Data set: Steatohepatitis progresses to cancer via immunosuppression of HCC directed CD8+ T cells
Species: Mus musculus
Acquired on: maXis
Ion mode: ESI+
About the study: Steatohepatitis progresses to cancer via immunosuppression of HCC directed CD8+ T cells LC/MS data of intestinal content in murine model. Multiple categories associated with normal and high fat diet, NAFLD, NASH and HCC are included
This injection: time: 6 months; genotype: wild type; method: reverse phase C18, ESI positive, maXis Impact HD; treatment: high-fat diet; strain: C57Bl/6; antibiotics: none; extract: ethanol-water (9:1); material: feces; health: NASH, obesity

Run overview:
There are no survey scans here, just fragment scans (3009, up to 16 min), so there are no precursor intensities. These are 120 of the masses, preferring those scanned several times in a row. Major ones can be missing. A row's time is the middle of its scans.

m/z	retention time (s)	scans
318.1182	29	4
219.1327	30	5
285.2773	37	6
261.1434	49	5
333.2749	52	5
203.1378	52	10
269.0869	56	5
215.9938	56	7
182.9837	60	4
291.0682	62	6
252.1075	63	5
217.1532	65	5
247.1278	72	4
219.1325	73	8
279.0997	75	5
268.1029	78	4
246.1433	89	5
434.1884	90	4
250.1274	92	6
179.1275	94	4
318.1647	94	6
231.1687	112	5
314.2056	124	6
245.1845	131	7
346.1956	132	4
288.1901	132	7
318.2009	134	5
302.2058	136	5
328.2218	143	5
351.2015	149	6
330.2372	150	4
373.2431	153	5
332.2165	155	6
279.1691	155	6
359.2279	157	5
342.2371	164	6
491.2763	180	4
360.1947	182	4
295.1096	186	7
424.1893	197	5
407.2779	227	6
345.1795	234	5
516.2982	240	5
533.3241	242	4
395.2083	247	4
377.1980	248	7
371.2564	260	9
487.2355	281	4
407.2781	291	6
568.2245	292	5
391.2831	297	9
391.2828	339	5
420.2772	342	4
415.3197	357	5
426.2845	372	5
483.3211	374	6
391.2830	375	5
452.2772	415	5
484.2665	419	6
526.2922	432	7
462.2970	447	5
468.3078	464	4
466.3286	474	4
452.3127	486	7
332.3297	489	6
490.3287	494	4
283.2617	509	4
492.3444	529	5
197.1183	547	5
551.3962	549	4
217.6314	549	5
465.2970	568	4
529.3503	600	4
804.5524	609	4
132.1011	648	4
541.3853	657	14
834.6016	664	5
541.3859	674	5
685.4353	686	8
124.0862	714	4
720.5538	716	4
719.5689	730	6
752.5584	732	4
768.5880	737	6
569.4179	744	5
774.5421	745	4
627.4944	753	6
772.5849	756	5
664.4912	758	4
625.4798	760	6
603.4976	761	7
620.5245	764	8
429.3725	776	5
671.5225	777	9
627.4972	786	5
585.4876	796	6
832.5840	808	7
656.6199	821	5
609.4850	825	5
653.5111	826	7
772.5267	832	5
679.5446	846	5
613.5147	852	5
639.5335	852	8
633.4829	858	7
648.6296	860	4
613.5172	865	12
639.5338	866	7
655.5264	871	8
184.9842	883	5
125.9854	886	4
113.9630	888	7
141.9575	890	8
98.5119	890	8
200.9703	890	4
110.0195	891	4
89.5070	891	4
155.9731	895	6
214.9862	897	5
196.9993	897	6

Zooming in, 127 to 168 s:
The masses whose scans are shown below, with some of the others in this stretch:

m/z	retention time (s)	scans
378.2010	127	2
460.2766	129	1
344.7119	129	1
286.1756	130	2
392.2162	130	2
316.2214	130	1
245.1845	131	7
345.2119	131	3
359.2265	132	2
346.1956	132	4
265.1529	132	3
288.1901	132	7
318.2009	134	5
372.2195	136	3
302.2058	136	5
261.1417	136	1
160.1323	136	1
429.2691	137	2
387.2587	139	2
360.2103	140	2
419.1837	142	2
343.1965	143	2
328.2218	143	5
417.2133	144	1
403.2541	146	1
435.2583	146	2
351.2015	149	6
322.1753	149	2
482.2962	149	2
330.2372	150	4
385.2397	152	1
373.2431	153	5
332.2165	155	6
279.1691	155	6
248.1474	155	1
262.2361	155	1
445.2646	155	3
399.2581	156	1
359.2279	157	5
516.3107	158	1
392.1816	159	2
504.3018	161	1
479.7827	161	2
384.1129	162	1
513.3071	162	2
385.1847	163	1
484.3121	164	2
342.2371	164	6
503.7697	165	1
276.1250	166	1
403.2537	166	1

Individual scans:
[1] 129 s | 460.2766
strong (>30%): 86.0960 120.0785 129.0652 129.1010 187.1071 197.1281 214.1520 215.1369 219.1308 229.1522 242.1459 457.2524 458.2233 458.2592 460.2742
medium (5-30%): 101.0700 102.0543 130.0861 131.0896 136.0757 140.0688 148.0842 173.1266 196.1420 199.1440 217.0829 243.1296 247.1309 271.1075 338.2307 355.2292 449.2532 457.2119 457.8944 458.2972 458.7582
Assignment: Likely formula C20H37N5O7 ([M+H]+, ion C20H38N5O7+). A better scan would help confirm this.
Annotated peaks: m/z 86.0960 C5H12N+ | m/z 101.0700 C4H9N2O+ | m/z 102.0543 C4H8NO2+ | m/z 129.0652 C5H9N2O2+ | m/z 129.1010 C6H13N2O+ | m/z 130.0861 C6H12NO2+ | m/z 136.0757 C8H10NO+ | m/z 187.1071 C8H15N2O3+ | m/z 196.1420 C10H18N3O+ | m/z 197.1281 C10H17N2O2+ | m/z 199.1440 C10H19N2O2+ | m/z 215.1369 C10H19N2O3+ | m/z 217.0829 C11H11N3O2+• | m/z 242.1459 C6H20N5O5+ | m/z 243.1296 C6H19N4O6+ | m/z 247.1309 C15H19O3+ | m/z 460.2742 C20H38N5O7+ (precursor)

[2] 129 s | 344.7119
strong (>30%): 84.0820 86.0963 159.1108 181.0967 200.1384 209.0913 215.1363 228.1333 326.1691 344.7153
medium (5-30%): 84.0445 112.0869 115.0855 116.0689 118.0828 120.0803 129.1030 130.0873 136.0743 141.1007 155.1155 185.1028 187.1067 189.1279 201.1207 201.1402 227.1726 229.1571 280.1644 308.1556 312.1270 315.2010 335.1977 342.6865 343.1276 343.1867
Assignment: Low-mass fragments fit 120.0803 C8H10N+, 116.0689 C5H10NO2+, 115.0855 C5H11N2O+, 86.0963 C5H12N+, 84.0445 C4H6NO+.

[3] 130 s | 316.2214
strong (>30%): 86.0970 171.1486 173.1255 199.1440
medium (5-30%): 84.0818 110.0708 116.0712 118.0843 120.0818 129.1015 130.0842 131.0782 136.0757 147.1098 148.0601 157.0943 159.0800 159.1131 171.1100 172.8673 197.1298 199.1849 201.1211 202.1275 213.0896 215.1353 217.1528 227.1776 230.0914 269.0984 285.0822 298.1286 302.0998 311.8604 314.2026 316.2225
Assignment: Likely formula C15H29N3O4 ([M+H]+, ion C15H30N3O4+).
Annotated peaks: m/z 86.0970 C5H12N+ | m/z 110.0708 C5H8N3+ | m/z 129.1015 C6H13N2O+ | m/z 136.0757 C8H10NO+ | m/z 148.0601 C5H10NO4+ | m/z 159.0800 C11H11O+ | m/z 159.1131 C7H15N2O2+ | m/z 171.1486 C9H19N2O+ | m/z 199.1440 C10H19N2O2+ | m/z 201.1211 C9H17N2O3+ | m/z 217.1528 C10H21N2O3+ | m/z 316.2225 C15H30N3O4+ (precursor)

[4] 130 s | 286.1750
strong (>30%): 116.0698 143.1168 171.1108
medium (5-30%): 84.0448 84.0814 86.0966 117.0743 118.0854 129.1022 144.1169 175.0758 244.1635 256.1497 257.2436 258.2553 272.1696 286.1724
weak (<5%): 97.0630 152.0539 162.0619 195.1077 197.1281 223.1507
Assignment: Likely formula C13H23N3O4 ([M+H]+, ion C13H24N3O4+). Likely class: Carboxylic acids and derivatives.
Structure candidates for C13H23N3O4 [M+H]+, most likely first: Gly-Leu-Pro, CC(C)CC(NC(=O)CN)C(=O)N1CCCC1C(=O)O: 26% | Gly-Ile-Pro, CCC(C)C(NC(=O)CN)C(=O)N1CCCC1C(=O)O: 11% | CC(C)CC(N)C(=O)NCC(=O)N1CCCC1C(=O)O: 5% | none of these: 58%
Annotated peaks: m/z 84.0448 C4H6NO+ | m/z 84.0814 C5H10N+ | m/z 86.0966 C5H12N+ | m/z 116.0698 C5H10NO2+ | m/z 118.0854 C5H12NO2+ | m/z 129.1022 C6H13N2O+ | m/z 143.1168 C7H15N2O+ | m/z 171.1108 C8H15N2O2+ | m/z 197.1281 C10H17N2O2+ | m/z 244.1635 C11H22N3O3+ | m/z 286.1724 C13H24N3O4+ (precursor)

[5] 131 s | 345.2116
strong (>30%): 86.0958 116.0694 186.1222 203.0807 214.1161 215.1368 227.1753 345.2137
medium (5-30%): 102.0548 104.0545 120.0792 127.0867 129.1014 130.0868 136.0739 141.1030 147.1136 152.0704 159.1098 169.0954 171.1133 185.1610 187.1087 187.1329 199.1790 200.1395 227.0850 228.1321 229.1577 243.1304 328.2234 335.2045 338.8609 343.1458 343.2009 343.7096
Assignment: Likely formula C15H28N4O5 ([M+H]+, ion C15H29N4O5+).
Structure candidates for C15H28N4O5 [M+H]+, most likely first: Asn-Val-Ile, CCC(C)C(NC(=O)C(NC(=O)C(N)CC(N)=O)C(C)C)C(=O)O: 7% | Asn-Val-Leu, CC(C)CC(NC(=O)C(NC(=O)C(N)CC(N)=O)C(C)C)C(=O)O: 5% | Asn-Ile-Val, CCC(C)C(NC(=O)C(N)CC(N)=O)C(=O)NC(C(=O)O)C(C)C: 3% | none of these: 85%
Annotated peaks: m/z 86.0958 C5H12N+ | m/z 102.0548 C4H8NO2+ | m/z 116.0694 C5H10NO2+ | m/z 120.0792 C8H10N+ | m/z 127.0867 C6H11N2O+ | m/z 129.1014 C6H13N2O+ | m/z 152.0704 C8H10NO2+ | m/z 169.0954 C8H13N2O2+ | m/z 186.1222 C8H16N3O2+ | m/z 187.1087 C11H13N3+• | m/z 187.1329 C10H19O3+ | m/z 199.1790 C11H23N2O+ | m/z 214.1161 C9H16N3O3+ | m/z 215.1368 C10H19N2O3+ | m/z 227.1753 C12H23N2O2+ | m/z 228.1321 C10H18N3O3+ | m/z 229.1577 C14H19N3+• | m/z 345.2137 C15H29N4O5+ (precursor)

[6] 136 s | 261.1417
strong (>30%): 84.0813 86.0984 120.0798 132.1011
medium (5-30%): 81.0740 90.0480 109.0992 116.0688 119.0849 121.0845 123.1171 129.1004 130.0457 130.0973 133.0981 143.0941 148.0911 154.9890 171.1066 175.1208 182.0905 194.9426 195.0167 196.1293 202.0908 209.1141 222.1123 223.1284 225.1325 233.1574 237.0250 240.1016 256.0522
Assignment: Tentative composition C11H21N2O5+. A better scan would help confirm this.
Annotated peaks: m/z 84.0813 C5H10N+ | m/z 116.0688 C5H10NO2+ | m/z 119.0849 C9H11+ | m/z 120.0798 C8H10N+ | m/z 123.1171 C9H15+ | m/z 132.1011 C6H14NO2+ | m/z 223.1284 C8H19N2O5+

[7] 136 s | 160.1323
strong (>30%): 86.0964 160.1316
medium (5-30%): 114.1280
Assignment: The ion is C8H18NO2+.
Annotated peaks: m/z 86.0964 C5H12N+ | m/z 114.1280 C7H16N+ | m/z 160.1316 C8H18NO2+ (precursor)

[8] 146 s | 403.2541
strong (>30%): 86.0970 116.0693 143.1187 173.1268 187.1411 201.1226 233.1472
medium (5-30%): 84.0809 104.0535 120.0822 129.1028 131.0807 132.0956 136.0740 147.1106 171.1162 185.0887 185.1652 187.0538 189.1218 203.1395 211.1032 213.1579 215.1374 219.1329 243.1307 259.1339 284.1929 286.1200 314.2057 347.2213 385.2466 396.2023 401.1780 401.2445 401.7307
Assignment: Likely formula C18H34N4O6 ([M+H]+, ion C18H35N4O6+).
Annotated peaks: m/z 84.0809 C5H10N+ | m/z 86.0970 C5H12N+ | m/z 116.0693 C5H10NO2+ | m/z 131.0807 C5H11N2O2+ | m/z 136.0740 C8H10NO+ | m/z 171.1162 C13H15+ | m/z 173.1268 C8H17N2O2+ | m/z 185.1652 C10H21N2O+ | m/z 189.1218 C8H17N2O3+ | m/z 201.1226 C9H17N2O3+ | m/z 203.1395 C12H17N3+• | m/z 211.1032 C5H15N4O5+ | m/z 213.1579 C11H21N2O2+ | m/z 215.1374 C10H19N2O3+ | m/z 219.1329 C9H19N2O4+ | m/z 233.1472 C10H21N2O4+ | m/z 314.2057 C15H28N3O4+

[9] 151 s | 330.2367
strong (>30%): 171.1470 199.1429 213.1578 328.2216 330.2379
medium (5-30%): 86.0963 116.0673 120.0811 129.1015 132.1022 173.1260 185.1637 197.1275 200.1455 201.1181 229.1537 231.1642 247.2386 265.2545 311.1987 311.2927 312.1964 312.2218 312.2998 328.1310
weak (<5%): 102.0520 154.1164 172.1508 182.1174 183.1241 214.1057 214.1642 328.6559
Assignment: Likely formula C16H31N3O4 ([M+H]+, ion C16H32N3O4+).
Annotated peaks: m/z 86.0963 C5H12N+ | m/z 120.0811 C8H10N+ | m/z 129.1015 C6H13N2O+ | m/z 132.1022 C6H14NO2+ | m/z 171.1470 C9H19N2O+ | m/z 182.1174 C10H16NO2+ | m/z 185.1637 C10H21N2O+ | m/z 197.1275 C10H17N2O2+ | m/z 199.1429 C10H19N2O2+ | m/z 213.1578 C11H21N2O2+ | m/z 214.1057 C10H16NO4+ | m/z 229.1537 C11H21N2O3+ | m/z 330.2379 C16H32N3O4+ (precursor)

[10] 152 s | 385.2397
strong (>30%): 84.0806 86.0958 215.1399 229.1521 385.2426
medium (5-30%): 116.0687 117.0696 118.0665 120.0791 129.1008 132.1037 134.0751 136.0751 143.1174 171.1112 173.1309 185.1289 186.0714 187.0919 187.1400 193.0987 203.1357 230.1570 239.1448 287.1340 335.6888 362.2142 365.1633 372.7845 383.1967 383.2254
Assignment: Low-mass fragments fit 86.0958 C5H12N+, 84.0806 C5H10N+.

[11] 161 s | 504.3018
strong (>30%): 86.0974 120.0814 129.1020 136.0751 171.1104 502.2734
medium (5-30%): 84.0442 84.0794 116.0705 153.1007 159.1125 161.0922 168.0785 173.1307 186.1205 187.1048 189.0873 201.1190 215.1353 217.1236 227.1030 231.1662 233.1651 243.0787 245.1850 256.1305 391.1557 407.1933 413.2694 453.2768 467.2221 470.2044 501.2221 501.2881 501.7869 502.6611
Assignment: Low-mass fragments fit 129.1020 C6H13N2O+, 116.0705 C5H10NO2+, 84.0794 C5H10N+, 84.0442 C4H6NO+.

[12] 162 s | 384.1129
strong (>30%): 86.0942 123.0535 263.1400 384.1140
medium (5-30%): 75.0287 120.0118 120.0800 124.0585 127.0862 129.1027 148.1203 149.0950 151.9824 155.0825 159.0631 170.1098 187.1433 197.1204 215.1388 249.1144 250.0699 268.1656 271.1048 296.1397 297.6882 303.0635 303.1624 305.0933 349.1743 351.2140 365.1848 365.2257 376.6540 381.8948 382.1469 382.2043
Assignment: Low-mass fragments fit 129.1027 C6H13N2O+, 120.0800 C8H10N+.

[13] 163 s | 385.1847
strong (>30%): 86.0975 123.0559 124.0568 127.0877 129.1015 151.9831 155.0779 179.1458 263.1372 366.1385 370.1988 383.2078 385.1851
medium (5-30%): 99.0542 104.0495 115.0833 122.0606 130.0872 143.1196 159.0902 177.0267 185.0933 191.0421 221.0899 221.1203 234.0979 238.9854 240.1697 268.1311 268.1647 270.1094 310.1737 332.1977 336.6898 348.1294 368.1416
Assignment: Low-mass fragments fit 122.0606 C7H8NO+, 104.0495 C7H6N+, 99.0542 C4H7N2O+.

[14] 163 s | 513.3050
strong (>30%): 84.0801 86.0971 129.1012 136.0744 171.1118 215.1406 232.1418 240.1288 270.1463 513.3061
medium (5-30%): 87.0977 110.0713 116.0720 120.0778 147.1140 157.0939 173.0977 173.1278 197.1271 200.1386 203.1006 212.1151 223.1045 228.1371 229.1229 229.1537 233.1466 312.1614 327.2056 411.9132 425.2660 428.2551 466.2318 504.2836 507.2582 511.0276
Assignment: Low-mass fragments fit 86.0971 C5H12N+, 84.0801 C5H10N+.

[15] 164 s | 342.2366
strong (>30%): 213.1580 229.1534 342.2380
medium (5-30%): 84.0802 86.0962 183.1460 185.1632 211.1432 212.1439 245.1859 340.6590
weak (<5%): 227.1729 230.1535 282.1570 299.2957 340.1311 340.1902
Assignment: [M+H]+ of C17H31N3O4; a weak lead is diprotin A, CCC(C)C(N)C(=O)N1CCCC1C(=O)NC(C(=O)O)C(C)CC or something close to it.
Structure candidates for C17H31N3O4 [M+H]+, most likely first: diprotin A, CCC(C)C(N)C(=O)N1CCCC1C(=O)NC(C(=O)O)C(C)CC: 15% | none of these: 85%
Annotated peaks: m/z 84.0802 C5H10N+ | m/z 86.0962 C5H12N+ | m/z 185.1632 C10H21N2O+ | m/z 211.1432 C11H19N2O2+ | m/z 213.1580 C11H21N2O2+ | m/z 227.1729 C12H23N2O2+ | m/z 229.1534 C11H21N2O3+ | m/z 230.1535 C15H20NO+ | m/z 245.1859 C12H25N2O3+ | m/z 342.2380 C17H32N3O4+ (precursor)

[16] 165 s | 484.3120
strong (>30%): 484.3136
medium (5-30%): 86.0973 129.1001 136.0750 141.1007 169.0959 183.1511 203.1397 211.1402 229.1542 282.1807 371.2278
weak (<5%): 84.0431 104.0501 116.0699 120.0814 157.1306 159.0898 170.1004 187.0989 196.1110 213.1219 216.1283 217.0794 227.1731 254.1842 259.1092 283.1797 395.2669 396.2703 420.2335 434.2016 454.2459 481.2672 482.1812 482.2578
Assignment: Tentative composition C23H42N5O6+.
Structure candidates for C23H41N5O6 [M+H]+, most likely first: CCC(C)C(NC(=O)C(C)NC(=O)C1CCCN1)C(=O)NC(C(=O)NC(C)C(=O)O)C(C)CC (in silico): 11% | none of these: 89%
Annotated peaks: m/z 84.0431 C4H6NO+ | m/z 104.0501 C7H6N+ | m/z 116.0699 C5H10NO2+ | m/z 136.0750 C8H10NO+ | m/z 141.1007 C7H13N2O+ | m/z 159.0898 C10H11N2+ | m/z 169.0959 C8H13N2O2+ | m/z 187.0989 C12H13NO+• | m/z 196.1110 C14H14N+ | m/z 203.1397 C12H17N3+• | m/z 211.1402 C6H19N4O4+ | m/z 213.1219 C10H17N2O3+ | m/z 227.1731 C12H23N2O2+ | m/z 229.1542 C11H21N2O3+ | m/z 254.1842 C13H24N3O2+ | m/z 282.1807 C14H24N3O3+ | m/z 371.2278 C17H31N4O5+ | m/z 420.2335 C21H32N4O5+• | m/z 484.3136 C23H42N5O6+ (precursor)

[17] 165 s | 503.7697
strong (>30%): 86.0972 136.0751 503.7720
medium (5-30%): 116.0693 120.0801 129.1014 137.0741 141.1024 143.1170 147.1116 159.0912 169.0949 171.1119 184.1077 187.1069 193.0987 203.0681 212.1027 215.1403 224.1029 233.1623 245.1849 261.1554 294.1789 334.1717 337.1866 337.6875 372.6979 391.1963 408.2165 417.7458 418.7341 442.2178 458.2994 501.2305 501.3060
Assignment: Low-mass fragments fit 147.1116 C6H15N2O2+, 141.1024 C7H13N2O+, 120.0801 C8H10N+, 116.0693 C5H10NO2+.

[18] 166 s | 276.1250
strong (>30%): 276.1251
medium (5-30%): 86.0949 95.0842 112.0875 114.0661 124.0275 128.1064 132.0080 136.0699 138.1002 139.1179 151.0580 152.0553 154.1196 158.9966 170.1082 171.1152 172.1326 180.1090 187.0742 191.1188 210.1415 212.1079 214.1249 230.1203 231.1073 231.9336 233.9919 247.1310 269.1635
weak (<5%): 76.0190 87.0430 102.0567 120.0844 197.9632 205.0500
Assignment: Tentative composition C12H22NO4S+. A better scan would help confirm this.

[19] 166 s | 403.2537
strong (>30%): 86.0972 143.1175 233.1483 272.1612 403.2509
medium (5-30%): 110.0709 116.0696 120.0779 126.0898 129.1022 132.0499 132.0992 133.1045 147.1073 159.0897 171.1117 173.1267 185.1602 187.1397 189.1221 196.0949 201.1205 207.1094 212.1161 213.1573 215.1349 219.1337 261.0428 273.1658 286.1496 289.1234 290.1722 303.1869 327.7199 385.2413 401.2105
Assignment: Likely formula C18H34N4O6 ([M+H]+, ion C18H35N4O6+).
Annotated peaks: m/z 110.0709 C5H8N3+ | m/z 116.0696 C5H10NO2+ | m/z 126.0898 C7H12NO+ | m/z 129.1022 C6H13N2O+ | m/z 143.1175 C7H15N2O+ | m/z 159.0897 C10H11N2+ | m/z 171.1117 C8H15N2O2+ | m/z 173.1267 C8H17N2O2+ | m/z 189.1221 C8H17N2O3+ | m/z 196.0949 C10H14NO3+ | m/z 212.1161 C13H14N3+ | m/z 213.1573 C11H21N2O2+ | m/z 219.1337 C9H19N2O4+ | m/z 233.1483 C10H21N2O4+ | m/z 286.1496 C13H22N2O5+• | m/z 289.1234 C11H19N3O6+• | m/z 385.2413 C18H33N4O5+ | m/z 403.2509 C18H35N4O6+ (precursor)

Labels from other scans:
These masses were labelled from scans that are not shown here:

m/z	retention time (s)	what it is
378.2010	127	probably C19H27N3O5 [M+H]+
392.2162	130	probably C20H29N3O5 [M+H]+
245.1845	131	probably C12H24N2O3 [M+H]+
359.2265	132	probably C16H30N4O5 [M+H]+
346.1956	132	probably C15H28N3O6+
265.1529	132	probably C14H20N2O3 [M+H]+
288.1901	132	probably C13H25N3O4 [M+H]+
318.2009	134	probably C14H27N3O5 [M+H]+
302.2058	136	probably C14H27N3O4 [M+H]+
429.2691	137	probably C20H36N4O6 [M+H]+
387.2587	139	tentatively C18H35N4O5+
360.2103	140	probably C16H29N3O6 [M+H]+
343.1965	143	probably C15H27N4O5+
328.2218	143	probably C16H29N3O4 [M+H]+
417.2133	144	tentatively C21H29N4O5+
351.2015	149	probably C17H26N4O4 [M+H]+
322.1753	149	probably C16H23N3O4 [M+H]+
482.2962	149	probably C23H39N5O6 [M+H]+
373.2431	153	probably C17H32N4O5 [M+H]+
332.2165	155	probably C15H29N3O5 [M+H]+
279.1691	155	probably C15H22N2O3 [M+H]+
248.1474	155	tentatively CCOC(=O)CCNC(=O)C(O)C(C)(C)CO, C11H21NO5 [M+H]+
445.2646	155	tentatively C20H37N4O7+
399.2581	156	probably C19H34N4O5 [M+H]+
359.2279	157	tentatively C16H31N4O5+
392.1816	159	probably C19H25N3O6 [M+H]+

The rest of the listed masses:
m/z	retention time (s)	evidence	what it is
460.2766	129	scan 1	probably C20H37N5O7 [M+H]+
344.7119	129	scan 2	no label
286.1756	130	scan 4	probably C13H23N3O4 [M+H]+
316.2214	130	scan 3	probably C15H29N3O4 [M+H]+
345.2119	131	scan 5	probably C15H28N4O5 [M+H]+
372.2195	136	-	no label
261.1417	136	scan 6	tentatively C11H21N2O5+
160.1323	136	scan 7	C8H18NO2+
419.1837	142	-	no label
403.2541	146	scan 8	probably C18H34N4O6 [M+H]+
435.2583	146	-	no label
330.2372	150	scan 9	probably C16H31N3O4 [M+H]+
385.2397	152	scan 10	no label
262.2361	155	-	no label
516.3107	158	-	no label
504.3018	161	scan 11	no label
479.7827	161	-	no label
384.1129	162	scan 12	no label
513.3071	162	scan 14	no label
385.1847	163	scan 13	no label
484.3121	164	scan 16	tentatively C23H42N5O6+
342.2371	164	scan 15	tentatively diprotin A or an isomer, C17H31N3O4 [M+H]+
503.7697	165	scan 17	no label
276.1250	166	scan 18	tentatively C12H22NO4S+
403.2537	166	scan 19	probably C18H34N4O6 [M+H]+